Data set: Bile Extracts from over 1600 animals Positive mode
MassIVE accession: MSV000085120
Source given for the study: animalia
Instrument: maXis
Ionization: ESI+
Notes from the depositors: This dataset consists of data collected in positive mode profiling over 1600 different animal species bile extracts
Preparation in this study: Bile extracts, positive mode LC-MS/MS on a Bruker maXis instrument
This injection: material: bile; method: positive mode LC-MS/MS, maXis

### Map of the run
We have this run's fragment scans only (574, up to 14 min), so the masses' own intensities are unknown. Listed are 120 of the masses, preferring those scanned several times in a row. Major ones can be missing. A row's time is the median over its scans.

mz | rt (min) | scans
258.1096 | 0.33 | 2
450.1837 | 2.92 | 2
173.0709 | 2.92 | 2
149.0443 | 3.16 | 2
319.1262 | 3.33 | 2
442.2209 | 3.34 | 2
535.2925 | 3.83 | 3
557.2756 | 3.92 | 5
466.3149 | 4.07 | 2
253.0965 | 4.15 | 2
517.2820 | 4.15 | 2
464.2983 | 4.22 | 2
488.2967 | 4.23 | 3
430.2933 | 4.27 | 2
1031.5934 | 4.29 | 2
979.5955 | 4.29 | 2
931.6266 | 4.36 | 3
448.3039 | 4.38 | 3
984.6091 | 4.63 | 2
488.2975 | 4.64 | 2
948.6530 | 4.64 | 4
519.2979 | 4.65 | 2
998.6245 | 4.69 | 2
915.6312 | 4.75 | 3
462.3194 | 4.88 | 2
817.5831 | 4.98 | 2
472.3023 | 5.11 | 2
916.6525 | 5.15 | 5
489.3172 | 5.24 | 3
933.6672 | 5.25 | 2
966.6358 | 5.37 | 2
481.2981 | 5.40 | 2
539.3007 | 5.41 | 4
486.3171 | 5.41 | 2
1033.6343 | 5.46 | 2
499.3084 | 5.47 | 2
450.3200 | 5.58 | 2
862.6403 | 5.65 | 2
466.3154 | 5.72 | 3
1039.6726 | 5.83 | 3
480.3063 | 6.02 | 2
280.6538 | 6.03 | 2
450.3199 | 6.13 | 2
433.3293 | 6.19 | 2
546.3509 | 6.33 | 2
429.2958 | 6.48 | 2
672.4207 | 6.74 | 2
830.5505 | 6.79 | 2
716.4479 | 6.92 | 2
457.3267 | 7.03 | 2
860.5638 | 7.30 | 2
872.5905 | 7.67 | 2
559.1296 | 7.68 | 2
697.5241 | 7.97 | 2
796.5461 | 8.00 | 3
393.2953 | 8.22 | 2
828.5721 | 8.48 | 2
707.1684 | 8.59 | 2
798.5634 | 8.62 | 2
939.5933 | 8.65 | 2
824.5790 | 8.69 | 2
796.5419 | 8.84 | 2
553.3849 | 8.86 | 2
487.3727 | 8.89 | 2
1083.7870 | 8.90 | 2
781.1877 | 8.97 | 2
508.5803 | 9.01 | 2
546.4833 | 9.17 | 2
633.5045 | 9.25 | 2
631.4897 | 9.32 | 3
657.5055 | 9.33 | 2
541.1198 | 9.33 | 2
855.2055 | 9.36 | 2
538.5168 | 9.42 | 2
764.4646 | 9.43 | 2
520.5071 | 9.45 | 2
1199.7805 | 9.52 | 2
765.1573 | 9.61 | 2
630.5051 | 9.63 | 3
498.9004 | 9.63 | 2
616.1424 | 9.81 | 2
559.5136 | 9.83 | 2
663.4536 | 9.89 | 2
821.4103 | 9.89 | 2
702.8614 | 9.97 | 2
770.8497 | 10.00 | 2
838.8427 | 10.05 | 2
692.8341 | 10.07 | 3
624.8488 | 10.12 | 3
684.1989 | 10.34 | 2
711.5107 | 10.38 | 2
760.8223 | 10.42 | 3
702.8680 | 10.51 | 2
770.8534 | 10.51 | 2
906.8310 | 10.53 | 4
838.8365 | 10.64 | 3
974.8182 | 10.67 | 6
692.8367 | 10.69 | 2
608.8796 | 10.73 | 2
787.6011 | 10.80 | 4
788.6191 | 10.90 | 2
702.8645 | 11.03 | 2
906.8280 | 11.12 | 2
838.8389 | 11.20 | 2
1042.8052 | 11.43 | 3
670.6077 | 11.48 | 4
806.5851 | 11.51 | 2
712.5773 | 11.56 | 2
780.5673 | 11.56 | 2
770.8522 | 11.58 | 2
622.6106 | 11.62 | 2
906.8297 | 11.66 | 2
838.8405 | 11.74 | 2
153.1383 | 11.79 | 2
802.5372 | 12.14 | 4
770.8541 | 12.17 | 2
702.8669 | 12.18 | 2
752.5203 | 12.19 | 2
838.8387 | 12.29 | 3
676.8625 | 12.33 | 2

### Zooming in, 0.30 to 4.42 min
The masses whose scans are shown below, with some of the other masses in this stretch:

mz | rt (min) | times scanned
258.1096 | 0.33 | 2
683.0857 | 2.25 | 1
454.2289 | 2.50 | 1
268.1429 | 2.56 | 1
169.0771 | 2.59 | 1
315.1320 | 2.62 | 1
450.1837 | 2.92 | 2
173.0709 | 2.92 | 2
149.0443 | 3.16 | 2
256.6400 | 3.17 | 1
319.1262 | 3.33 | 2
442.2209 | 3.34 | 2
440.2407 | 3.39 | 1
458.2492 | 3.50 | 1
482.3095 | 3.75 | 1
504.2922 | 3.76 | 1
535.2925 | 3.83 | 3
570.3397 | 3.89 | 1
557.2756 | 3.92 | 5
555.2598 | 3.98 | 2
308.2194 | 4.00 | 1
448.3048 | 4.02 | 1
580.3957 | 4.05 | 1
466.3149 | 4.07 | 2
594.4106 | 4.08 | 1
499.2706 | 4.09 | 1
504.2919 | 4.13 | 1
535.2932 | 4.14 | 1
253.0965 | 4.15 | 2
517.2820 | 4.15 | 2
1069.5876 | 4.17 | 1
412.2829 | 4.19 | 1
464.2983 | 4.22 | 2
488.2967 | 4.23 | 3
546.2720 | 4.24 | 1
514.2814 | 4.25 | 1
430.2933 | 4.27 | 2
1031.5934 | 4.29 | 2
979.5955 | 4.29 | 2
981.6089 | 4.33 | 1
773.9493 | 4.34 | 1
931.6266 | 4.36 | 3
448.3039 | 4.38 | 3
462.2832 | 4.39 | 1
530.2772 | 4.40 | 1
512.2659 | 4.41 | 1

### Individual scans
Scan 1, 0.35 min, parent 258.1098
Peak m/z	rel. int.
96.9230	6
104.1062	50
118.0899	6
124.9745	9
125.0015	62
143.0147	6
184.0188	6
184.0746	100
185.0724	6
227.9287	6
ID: The ion is C8H21NO6P+. Confidence 1.00. Class: Glycerophospholipids.
Peaks: 104.1062 C5H14NO+

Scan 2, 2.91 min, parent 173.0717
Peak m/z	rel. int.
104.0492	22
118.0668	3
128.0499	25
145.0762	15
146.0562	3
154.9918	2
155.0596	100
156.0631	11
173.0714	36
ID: Ion C10H9N2O+, likely [M+H]+ of C10H8N2O; structure open. Confidence 1.00.
Peaks: 104.0492 C7H6N+; 128.0499 C9H6N+; 145.0762 C9H9N2+; 155.0596 C10H7N2+; 173.0714 precursor

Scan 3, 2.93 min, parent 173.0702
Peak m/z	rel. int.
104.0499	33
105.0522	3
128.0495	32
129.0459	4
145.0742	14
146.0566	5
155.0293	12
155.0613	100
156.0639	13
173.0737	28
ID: Ion C10H9N2O+, likely [M+H]+ of C10H8N2O; structure open. Confidence 0.99.
Peaks: 104.0499 C7H6N+; 128.0495 C9H6N+; 129.0459 C8H5N2+; 155.0613 C10H7N2+

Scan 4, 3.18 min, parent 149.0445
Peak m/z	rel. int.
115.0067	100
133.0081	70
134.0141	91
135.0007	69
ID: Ion formula probably C5H9O5+. Much of the strong signal is not assigned to this ion.

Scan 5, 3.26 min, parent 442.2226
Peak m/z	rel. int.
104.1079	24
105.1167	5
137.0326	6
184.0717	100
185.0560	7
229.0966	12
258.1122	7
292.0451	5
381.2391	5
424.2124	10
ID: Ion C18H37NO9P+, likely [M+H]+ of C18H36NO9P; structure open. Confidence 0.83. Class: Glycerophospholipids.
Peaks: 104.1079 C5H14NO+; 185.0560 C5H14O5P+; 229.0966 C11H18O3P+; 424.2124 C18H35NO8P+

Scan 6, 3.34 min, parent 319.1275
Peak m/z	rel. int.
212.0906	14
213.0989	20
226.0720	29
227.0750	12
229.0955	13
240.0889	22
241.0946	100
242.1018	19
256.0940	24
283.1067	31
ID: Ion C16H19N2O5+, likely [M+H]+ of C16H18N2O5; structure open. Confidence 0.89.
Possible structures for C16H18N2O5 [M+H]+ (probability): 9% C=CC1=C(C)C(O)(C=C2NC(=O)C(CCC(=O)O)=C2C)NC1=O; 8% C=CC1=C(C)C(=O)NC1(O)C=C1NC(=O)C(CCC(=O)O)=C1C; 5% C=CC1=C(C)C(=O)NC1=CC1(O)NC(=O)C(CCC(=O)O)=C1C; 78% none of these
Peaks: 212.0906 C10H14NO4+; 226.0720 C10H12NO5+; 229.0955 C13H13N2O2+; 242.1018 C11H16NO5+; 283.1067 C16H15N2O3+

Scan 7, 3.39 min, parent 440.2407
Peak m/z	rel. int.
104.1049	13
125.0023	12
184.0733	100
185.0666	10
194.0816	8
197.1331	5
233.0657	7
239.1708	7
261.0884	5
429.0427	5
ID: [M+H]+ of PC 11:0, C19H38NO8P. Confidence 0.91.
Peaks: 194.0816 C10H12NO3+; 197.1331 C15H17+

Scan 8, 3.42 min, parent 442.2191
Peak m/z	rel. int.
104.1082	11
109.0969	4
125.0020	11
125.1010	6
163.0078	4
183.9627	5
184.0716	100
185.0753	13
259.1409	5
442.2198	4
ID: Ion formula probably C18H37NO9P+. Confidence 0.69. Class: Glycerophospholipids.
Possible structures for C18H36NO9P [M+H]+ (probability): 13% CC(=O)OC(COCCCCCCCC(=O)O)COP(=O)([O-])OCC[N+](C)(C)C; 87% none of these
Peaks: 104.1082 C5H14NO+; 183.9627 C2H3NO7P+; 442.2198 precursor

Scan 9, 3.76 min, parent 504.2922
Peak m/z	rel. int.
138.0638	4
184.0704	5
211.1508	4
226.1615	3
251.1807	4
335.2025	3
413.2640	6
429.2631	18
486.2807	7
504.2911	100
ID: Ion formula probably C26H43NNaO7+. Confidence 0.76.
Peaks: 251.1807 C19H23+; 335.2025 C23H27O2+; 413.2640 C24H38NaO4+; 486.2807 C26H41NNaO6+; 504.2911 precursor

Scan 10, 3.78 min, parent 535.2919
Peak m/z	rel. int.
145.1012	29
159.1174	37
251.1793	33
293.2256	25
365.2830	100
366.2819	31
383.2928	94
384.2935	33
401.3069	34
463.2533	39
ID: Ion C26H47O9S+, likely [M+H]+ of C26H46O9S; structure open. Confidence 0.90. Class: Steroids and steroid derivatives.
Peaks: 145.1012 C11H13+; 159.1174 C12H15+; 251.1793 C19H23+; 293.2256 C22H29+; 401.3069 C23H45O3S+; 463.2533 C26H39O5S+

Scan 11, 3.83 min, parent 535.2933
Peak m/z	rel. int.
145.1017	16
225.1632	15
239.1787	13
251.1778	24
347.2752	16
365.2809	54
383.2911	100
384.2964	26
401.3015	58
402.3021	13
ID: Ion C26H47O9S+, likely [M+H]+ of C26H46O9S; structure open. Much of the strong signal is not assigned to this ion.

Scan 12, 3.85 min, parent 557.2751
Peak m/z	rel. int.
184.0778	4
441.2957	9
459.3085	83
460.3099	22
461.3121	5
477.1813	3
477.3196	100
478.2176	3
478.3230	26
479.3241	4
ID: Ion formula probably C26H46NaO9S+. This scan alone may not settle the call. Confidence 0.72.
Peaks: 459.3085 C26H44NaO5+; 477.3196 C26H46NaO6+

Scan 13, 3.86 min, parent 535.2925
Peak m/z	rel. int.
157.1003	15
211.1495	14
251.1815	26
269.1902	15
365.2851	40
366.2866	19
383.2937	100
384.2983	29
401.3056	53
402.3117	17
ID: Ion C26H47O9S+, likely [M+H]+ of C26H46O9S; structure open. Confidence 0.96. Class: Steroids and steroid derivatives.
Peaks: 157.1003 C12H13+; 251.1815 C16H27S+; 269.1902 C19H25O+; 365.2851 C23H41OS+; 401.3056 C23H45O3S+

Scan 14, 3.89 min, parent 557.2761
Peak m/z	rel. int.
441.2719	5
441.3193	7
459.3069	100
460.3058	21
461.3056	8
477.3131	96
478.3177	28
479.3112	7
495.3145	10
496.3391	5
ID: Ion formula probably C26H46NaO9S+. This scan alone may not settle the call.

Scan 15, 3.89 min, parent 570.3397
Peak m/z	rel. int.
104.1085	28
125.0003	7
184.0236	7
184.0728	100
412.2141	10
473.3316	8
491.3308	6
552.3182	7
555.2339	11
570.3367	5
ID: Tentatively the lipid LPC 18:1;O3 (C26H52NO10P, [M+H]+). This scan alone may not settle the call. Confidence 0.86.
Peaks: 125.0003 C2H6O4P+; 184.0236 C7H6NO5+; 570.3367 precursor

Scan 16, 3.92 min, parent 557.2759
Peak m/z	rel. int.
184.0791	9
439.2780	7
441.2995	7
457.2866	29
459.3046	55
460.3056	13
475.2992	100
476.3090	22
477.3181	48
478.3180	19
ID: Ion formula probably C26H46NaO9S+. Confidence 0.74.
Peaks: 459.3046 C26H44NaO5+; 475.2992 C26H44NaO6+; 477.3181 C26H46NaO6+

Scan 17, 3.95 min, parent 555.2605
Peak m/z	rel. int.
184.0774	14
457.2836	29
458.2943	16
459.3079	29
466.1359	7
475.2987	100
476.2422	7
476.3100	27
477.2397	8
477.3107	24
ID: Ion formula probably C26H44NaO9S+. Another ion of the same compound would help confirm this. Confidence 0.65.
Peaks: 459.3079 C26H44NaO5+; 475.2987 C26H44NaO6+

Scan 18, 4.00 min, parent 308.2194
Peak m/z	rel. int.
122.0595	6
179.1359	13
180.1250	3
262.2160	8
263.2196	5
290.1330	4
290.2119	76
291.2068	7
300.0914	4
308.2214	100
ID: Ion C18H30NO3+, likely [M+H]+ of C18H29NO3; structure open. This scan alone may not settle the call. Confidence 0.72.
Peaks: 122.0595 C7H8NO+; 262.2160 C17H28NO+; 290.2119 C18H28NO2+; 308.2214 precursor

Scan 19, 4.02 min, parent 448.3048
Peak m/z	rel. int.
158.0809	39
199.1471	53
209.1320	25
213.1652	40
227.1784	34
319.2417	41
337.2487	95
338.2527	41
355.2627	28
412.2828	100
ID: Likely glycocholic acid, CC(CCC(=O)NCC(=O)O)C1CCC2C3C(O)CC4CC(O)CCC4(C)C3CC(O)C12C or a close isomer (C26H43NO6, [M+H-H2O]+). Confidence 0.73. Class: Steroids and steroid derivatives.
Peaks: 158.0809 C7H12NO3+; 199.1471 C15H19+; 209.1320 C16H17+; 213.1652 C16H21+; 227.1784 C17H23+; 319.2417 C24H31+; 355.2627 C24H35O2+; 412.2828 C26H38NO3+

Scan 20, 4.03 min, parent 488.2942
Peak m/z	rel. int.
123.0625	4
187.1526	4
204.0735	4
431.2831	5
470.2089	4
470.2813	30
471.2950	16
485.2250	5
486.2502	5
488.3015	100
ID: Ion formula probably C26H43NNaO6+. This scan alone may not settle the call.

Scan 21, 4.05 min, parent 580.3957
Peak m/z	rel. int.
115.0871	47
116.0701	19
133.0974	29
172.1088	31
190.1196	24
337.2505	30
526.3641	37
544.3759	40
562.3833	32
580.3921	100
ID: Ion C31H54N3O7+, likely [M+H]+ of C31H53N3O7; structure open. Confidence 0.95. Class: Steroids and steroid derivatives.
Possible structures for C31H53N3O7 [M+H]+ (probability): 22% CC(CCC(=O)NCC(=O)NC(CCCN)C(=O)O)C1CCC2C3C(O)CC4CC(O)CCC4(C)C3CC(O)C12C (in silico); 78% none of these
Peaks: 115.0871 C5H11N2O+; 116.0701 C5H10NO2+; 133.0974 C5H13N2O2+; 337.2505 C19H33N2O3+; 526.3641 C31H48N3O4+; 544.3759 C31H50N3O5+; 562.3833 C31H52N3O6+; 580.3921 precursor

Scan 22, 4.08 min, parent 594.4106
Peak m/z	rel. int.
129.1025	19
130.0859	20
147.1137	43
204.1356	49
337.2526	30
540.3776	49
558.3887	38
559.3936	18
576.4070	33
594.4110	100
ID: [M+H]+ of C32H55N3O7; a weak lead is CC(CCC(=O)NCC(=O)NC(CCCCN)C(=O)O)C1CCC2C3C(O)CC4CC(O)CCC4(C)C3CC(O)C12C or something close to it. Confidence 0.55. Class: Steroids and steroid derivatives.
Peaks: 129.1025 C6H13N2O+; 130.0859 C6H12NO2+; 147.1137 C6H15N2O2+; 540.3776 C32H50N3O4+; 558.3887 C32H52N3O5+; 594.4110 precursor

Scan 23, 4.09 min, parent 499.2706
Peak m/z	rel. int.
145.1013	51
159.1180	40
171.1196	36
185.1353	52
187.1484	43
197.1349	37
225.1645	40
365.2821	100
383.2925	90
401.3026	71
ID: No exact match. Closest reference: a known compound, CC(CCC(CCO)OS(=O)(=O)O)C1CCC2C3C(O)CC4CC(O)CCC4(C)C3CC(O)C12C ([M+H-H2O]+ 501.2881), shifted by -2.0157 (-H2). Ion formula C26H43O7S+. Treat the relationship as a lead only.
Peaks: 145.1013 C11H13+; 171.1196 C10H19S+; 185.1353 C11H21S+; 187.1484 C14H19+; 197.1349 C12H21S+; 225.1645 C17H21+; 401.3026 C26H41O3+

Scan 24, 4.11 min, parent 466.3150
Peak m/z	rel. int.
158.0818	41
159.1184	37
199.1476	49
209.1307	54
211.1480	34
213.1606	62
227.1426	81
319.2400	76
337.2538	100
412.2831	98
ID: Comes out with scan 19, and together they fit one molecule, C26H43NO6, as [M+H-H2O]+ there and [M+H]+ here. [M+H]+ of glycocholic acid (C26H43NO6); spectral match. CC(CCC(=O)NCC(=O)O)C1CCC2C3C(O)CC4CC(O)CCC4(C)C3CC(O)C12C. Belongs to Lipids and lipid-like molecules / Steroids and steroid derivatives.
Peaks: 158.0818 C7H12NO3+; 199.1476 C15H19+; 209.1307 C16H17+; 211.1480 C16H19+; 227.1426 C16H19O+; 319.2400 C24H31+; 337.2538 C24H33O+; 412.2831 C26H38NO3+

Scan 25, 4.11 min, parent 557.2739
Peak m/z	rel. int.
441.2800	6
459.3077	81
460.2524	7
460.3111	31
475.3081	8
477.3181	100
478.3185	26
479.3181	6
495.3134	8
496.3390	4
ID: Ion formula probably C26H46NaO9S+. This scan alone may not settle the call. Confidence 0.72.
Peaks: 459.3077 C26H44NaO5+; 477.3181 C26H46NaO6+

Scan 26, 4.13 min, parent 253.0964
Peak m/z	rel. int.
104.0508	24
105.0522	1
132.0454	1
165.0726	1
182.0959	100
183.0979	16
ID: Level 2: phenytoin | C15H12N2O2 | [M+H]+ | O=C1NC(=O)C(c2ccccc2)(c2ccccc2)N1.
Peaks: 132.0454 C8H6NO+; 182.0959 C13H12N+

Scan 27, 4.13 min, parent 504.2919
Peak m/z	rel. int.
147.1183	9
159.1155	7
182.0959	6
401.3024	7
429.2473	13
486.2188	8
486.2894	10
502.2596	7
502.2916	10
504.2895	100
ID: Ion formula probably C26H43NNaO7+. Confidence 0.54.
Peaks: 182.0959 C13H12N+; 401.3024 C24H42NaO3+; 504.2895 precursor

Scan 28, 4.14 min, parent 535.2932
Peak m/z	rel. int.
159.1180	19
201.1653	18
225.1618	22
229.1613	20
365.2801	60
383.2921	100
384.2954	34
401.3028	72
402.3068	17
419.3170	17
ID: Ion C26H47O9S+, likely [M+H]+ of C26H46O9S; structure open. Much of the strong signal is not assigned to this ion.

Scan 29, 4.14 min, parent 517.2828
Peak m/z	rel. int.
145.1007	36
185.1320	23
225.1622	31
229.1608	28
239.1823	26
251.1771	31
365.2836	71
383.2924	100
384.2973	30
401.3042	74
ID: Appears at about the same time as scan 28, and the two masses fit one molecule, C26H46O9S, as [M+H]+ there and [M+H-H2O]+ here. The ion is then C26H45O8S+.
Peaks: 145.1007 C11H13+; 185.1320 C14H17+; 225.1622 C17H21+; 229.1608 C13H25OS+; 239.1823 C15H27S+; 251.1771 C19H23+; 365.2836 C23H41OS+; 401.3042 C23H45O3S+

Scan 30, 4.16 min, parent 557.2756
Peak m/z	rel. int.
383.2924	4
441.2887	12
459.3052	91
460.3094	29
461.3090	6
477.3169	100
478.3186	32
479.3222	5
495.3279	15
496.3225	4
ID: Ion C26H46NaO9S+, likely [M+Na]+ of C26H46O9S; structure open. Confidence 0.73. Class: Steroids and steroid derivatives. Another ion of the same compound would help confirm this.
Peaks: 459.3052 C26H44NaO5+; 477.3169 C26H46NaO6+

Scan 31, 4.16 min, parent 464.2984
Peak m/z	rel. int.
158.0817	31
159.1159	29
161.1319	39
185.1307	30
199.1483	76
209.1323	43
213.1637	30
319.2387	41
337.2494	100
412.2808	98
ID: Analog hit: glycocholic acid | CC(CCC(=O)NCC(=O)O)C1CCC2C3C(O)CC4CC(O)CCC4(C)C3CC(O)C12C | [M+H-H2O]+ | delta +15.9949 | +O. Ion formula C26H42NO6+. Probably an extra oxygen (hydroxylated or oxidized form); the site is not known. Treat the relationship as a lead only.
Peaks: 158.0817 C7H12NO3+; 159.1159 C12H15+; 161.1319 C12H17+; 185.1307 C14H17+; 199.1483 C15H19+; 209.1323 C16H17+; 213.1637 C16H21+; 319.2387 C24H31+; 337.2494 C24H33O+

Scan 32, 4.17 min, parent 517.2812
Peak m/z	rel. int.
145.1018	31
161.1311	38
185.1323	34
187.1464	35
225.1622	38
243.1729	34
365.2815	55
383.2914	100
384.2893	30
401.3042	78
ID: Comes out with scan 28, and together they fit one molecule, C26H46O9S, as [M+H]+ there and [M+H-H2O]+ here. The ion is then C26H45O8S+.
Possible structures for C26H44O8S [M+H]+ (probability): 15% CC(C=CC(C)C1CC(O)C2C3CC(O)C4(O)CC(O)CCC4(C)C3CCC12C)COS(=O)(=O)O; 85% none of these
Peaks: 145.1018 C11H13+; 161.1311 C12H17+; 185.1323 C14H17+; 187.1464 C14H19+; 225.1622 C17H21+; 243.1729 C17H23O+; 401.3042 C23H45O3S+

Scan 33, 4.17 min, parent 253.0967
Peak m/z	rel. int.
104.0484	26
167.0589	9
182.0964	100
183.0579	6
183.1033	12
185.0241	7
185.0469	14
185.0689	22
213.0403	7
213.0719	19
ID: Likely phenytoin, O=C1NC(=O)C(c2ccccc2)(c2ccccc2)N1 (C15H12N2O2, [M+H]+). Confidence 0.76.
Possible structures for C15H12N2O2 [M+H]+ (probability): 76% phenytoin, O=C1NC(=O)C(c2ccccc2)(c2ccccc2)N1; 4% 5-imino-4,4-diphenyl-1,3-oxazolidin-2-one, N=C1OC(=O)NC1(c1ccccc1)c1ccccc1; 20% none of these
Peaks: 104.0484 C7H6N+; 167.0589 C11H7N2+; 182.0964 C13H12N+

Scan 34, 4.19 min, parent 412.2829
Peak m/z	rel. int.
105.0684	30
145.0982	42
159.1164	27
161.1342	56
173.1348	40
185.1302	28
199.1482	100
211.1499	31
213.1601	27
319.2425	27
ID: The ion is C26H38NO3+. May be an in-source fragment.

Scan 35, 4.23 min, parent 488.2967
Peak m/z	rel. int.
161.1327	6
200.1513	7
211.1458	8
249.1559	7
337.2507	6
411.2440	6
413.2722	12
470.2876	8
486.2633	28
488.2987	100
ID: Ion formula probably C26H43NNaO6+. Confidence 0.76. Class: Steroids and steroid derivatives.
Peaks: 161.1327 C12H17+; 470.2876 C26H41NNaO5+; 488.2987 precursor

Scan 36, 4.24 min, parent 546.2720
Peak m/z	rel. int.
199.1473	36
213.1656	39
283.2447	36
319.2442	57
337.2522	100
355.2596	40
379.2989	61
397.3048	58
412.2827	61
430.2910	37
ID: Ion formula probably C26H44NO9S+. Confidence 0.54. Class: Steroids and steroid derivatives.
Possible structures for C26H43NO9S [M+H]+ (probability): 5% CC(CCC(=O)NCC(=O)O)C1CCC2C3C(O)CC4CC(OS(=O)(=O)O)CCC4(C)C3CC(O)C12C; 5% CC(CCC(=O)NCC(=O)O)C1CCC2C3C(OS(=O)(=O)O)CC4CC(O)CCC4(C)C3CC(O)C12C; 90% none of these
Peaks: 199.1473 C15H19+; 213.1656 C13H25S+; 283.2447 C18H35S+; 337.2522 C24H33O+; 355.2596 C24H35O2+

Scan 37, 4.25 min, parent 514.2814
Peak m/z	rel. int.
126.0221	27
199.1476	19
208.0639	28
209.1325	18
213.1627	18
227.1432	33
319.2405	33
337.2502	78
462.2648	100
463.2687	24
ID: The ion is C26H44NO7S+. Confidence 0.97.
Peaks: 126.0221 C2H8NO3S+; 199.1476 C15H19+; 208.0639 C7H14NO4S+; 209.1325 C16H17+; 213.1627 C16H21+; 227.1432 C16H19O+; 319.2405 C24H31+; 337.2502 C24H33O+

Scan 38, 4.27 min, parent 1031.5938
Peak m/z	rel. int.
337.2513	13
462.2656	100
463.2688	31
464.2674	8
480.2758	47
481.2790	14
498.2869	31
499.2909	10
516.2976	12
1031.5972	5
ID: The ion is C52H91N2O14S2+. Confidence 1.00. Class: Steroids and steroid derivatives.

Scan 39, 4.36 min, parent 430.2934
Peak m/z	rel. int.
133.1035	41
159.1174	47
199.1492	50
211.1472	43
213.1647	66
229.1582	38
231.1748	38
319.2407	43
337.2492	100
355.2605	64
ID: The ion is C26H40NO4+. Confidence 1.00. Class: Steroids and steroid derivatives.
Peaks: 159.1174 C12H15+; 199.1492 C15H19+; 211.1472 C16H19+; 213.1647 C16H21+; 229.1582 C16H21O+; 231.1748 C16H23O+; 319.2407 C24H31+; 337.2492 C24H33O+; 355.2605 C24H35O2+

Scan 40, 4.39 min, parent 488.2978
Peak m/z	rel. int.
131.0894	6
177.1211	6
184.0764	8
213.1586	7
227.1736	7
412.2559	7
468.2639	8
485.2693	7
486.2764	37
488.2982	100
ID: The ion is C26H43NNaO6+. This scan alone may not settle the call.

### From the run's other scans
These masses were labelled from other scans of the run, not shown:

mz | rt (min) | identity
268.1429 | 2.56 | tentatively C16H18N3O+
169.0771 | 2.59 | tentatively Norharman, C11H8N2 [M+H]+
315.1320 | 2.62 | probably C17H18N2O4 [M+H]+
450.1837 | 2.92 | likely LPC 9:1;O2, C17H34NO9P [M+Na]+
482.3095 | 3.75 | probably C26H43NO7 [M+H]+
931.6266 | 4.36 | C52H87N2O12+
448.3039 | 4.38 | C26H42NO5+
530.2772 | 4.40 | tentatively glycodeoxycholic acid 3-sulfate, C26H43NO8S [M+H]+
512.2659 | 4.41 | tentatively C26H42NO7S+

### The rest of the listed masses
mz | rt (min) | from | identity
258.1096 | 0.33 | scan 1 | C8H21NO6P+
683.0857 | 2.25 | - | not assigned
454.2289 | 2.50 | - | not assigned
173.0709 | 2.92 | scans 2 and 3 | probably C10H8N2O [M+H]+
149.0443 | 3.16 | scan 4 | tentatively C5H9O5+ (the spectrum may be mixed)
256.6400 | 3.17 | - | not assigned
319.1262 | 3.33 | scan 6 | probably C16H18N2O5 [M+H]+
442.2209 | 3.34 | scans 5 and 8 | probably C18H36NO9P [M+H]+
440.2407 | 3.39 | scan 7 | PC 11:0, C19H38NO8P [M+H]+
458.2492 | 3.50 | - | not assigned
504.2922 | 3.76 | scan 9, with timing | probably [M+Na]+ of the molecule that gives 482.3095 (C26H43NO7)
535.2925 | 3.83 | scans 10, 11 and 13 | probably C26H46O9S [M+H]+
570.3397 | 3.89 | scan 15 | tentatively LPC 18:1;O3, C26H52NO10P [M+H]+
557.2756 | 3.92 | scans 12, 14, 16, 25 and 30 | probably C26H46O9S [M+Na]+
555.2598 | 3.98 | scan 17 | tentatively C26H44NaO9S+
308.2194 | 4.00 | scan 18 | probably C18H29NO3 [M+H]+
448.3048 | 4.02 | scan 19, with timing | probably [M+H-H2O]+ of the molecule that gives 466.3149 (putatively glycocholic acid)
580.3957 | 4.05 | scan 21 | probably C31H53N3O7 [M+H]+
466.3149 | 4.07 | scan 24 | putatively glycocholic acid, C26H43NO6 [M+H]+
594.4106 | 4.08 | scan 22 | tentatively CC(CCC(=O)NCC(=O)NC(CCCCN)C(=O)O)C1CCC2C3C(O)CC4CC(O)CCC4(C)C3CC(O)C12C or an isomer, C32H55N3O7 [M+H]+
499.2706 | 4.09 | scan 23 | C26H43O7S+
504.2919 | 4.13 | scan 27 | tentatively C26H43NNaO7+
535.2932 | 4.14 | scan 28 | probably C26H46O9S [M+H]+ (the spectrum may be mixed)
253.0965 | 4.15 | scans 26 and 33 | putatively phenytoin, C15H12N2O2 [M+H]+
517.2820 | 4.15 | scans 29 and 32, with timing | probably [M+H-H2O]+ of the molecule that gives 535.2932 (C26H46O9S)
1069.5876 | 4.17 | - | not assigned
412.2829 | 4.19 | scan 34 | probably C26H38NO3+
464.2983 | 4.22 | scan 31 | C26H42NO6+
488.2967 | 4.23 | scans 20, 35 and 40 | tentatively C26H43NNaO6+
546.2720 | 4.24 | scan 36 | tentatively C26H44NO9S+
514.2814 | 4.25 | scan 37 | C26H44NO7S+
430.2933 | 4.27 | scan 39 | C26H40NO4+
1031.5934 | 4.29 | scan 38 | C52H91N2O14S2+
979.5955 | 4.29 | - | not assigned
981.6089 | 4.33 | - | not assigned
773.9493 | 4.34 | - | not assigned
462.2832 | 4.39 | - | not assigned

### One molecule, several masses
- At 3.75 min, 2 masses probably come from one molecule, C26H43NO7: 482.3095 [M+H]+ and 504.2922 [M+Na]+.
- At 4.07 min, 2 masses probably come from one molecule, putatively glycocholic acid (C26H43NO6): 466.3149 [M+H]+ and 448.3048 [M+H-H2O]+.
- At 4.14 min, 2 masses probably come from one molecule, C26H46O9S: 535.2932 [M+H]+ and 517.2820 [M+H-H2O]+.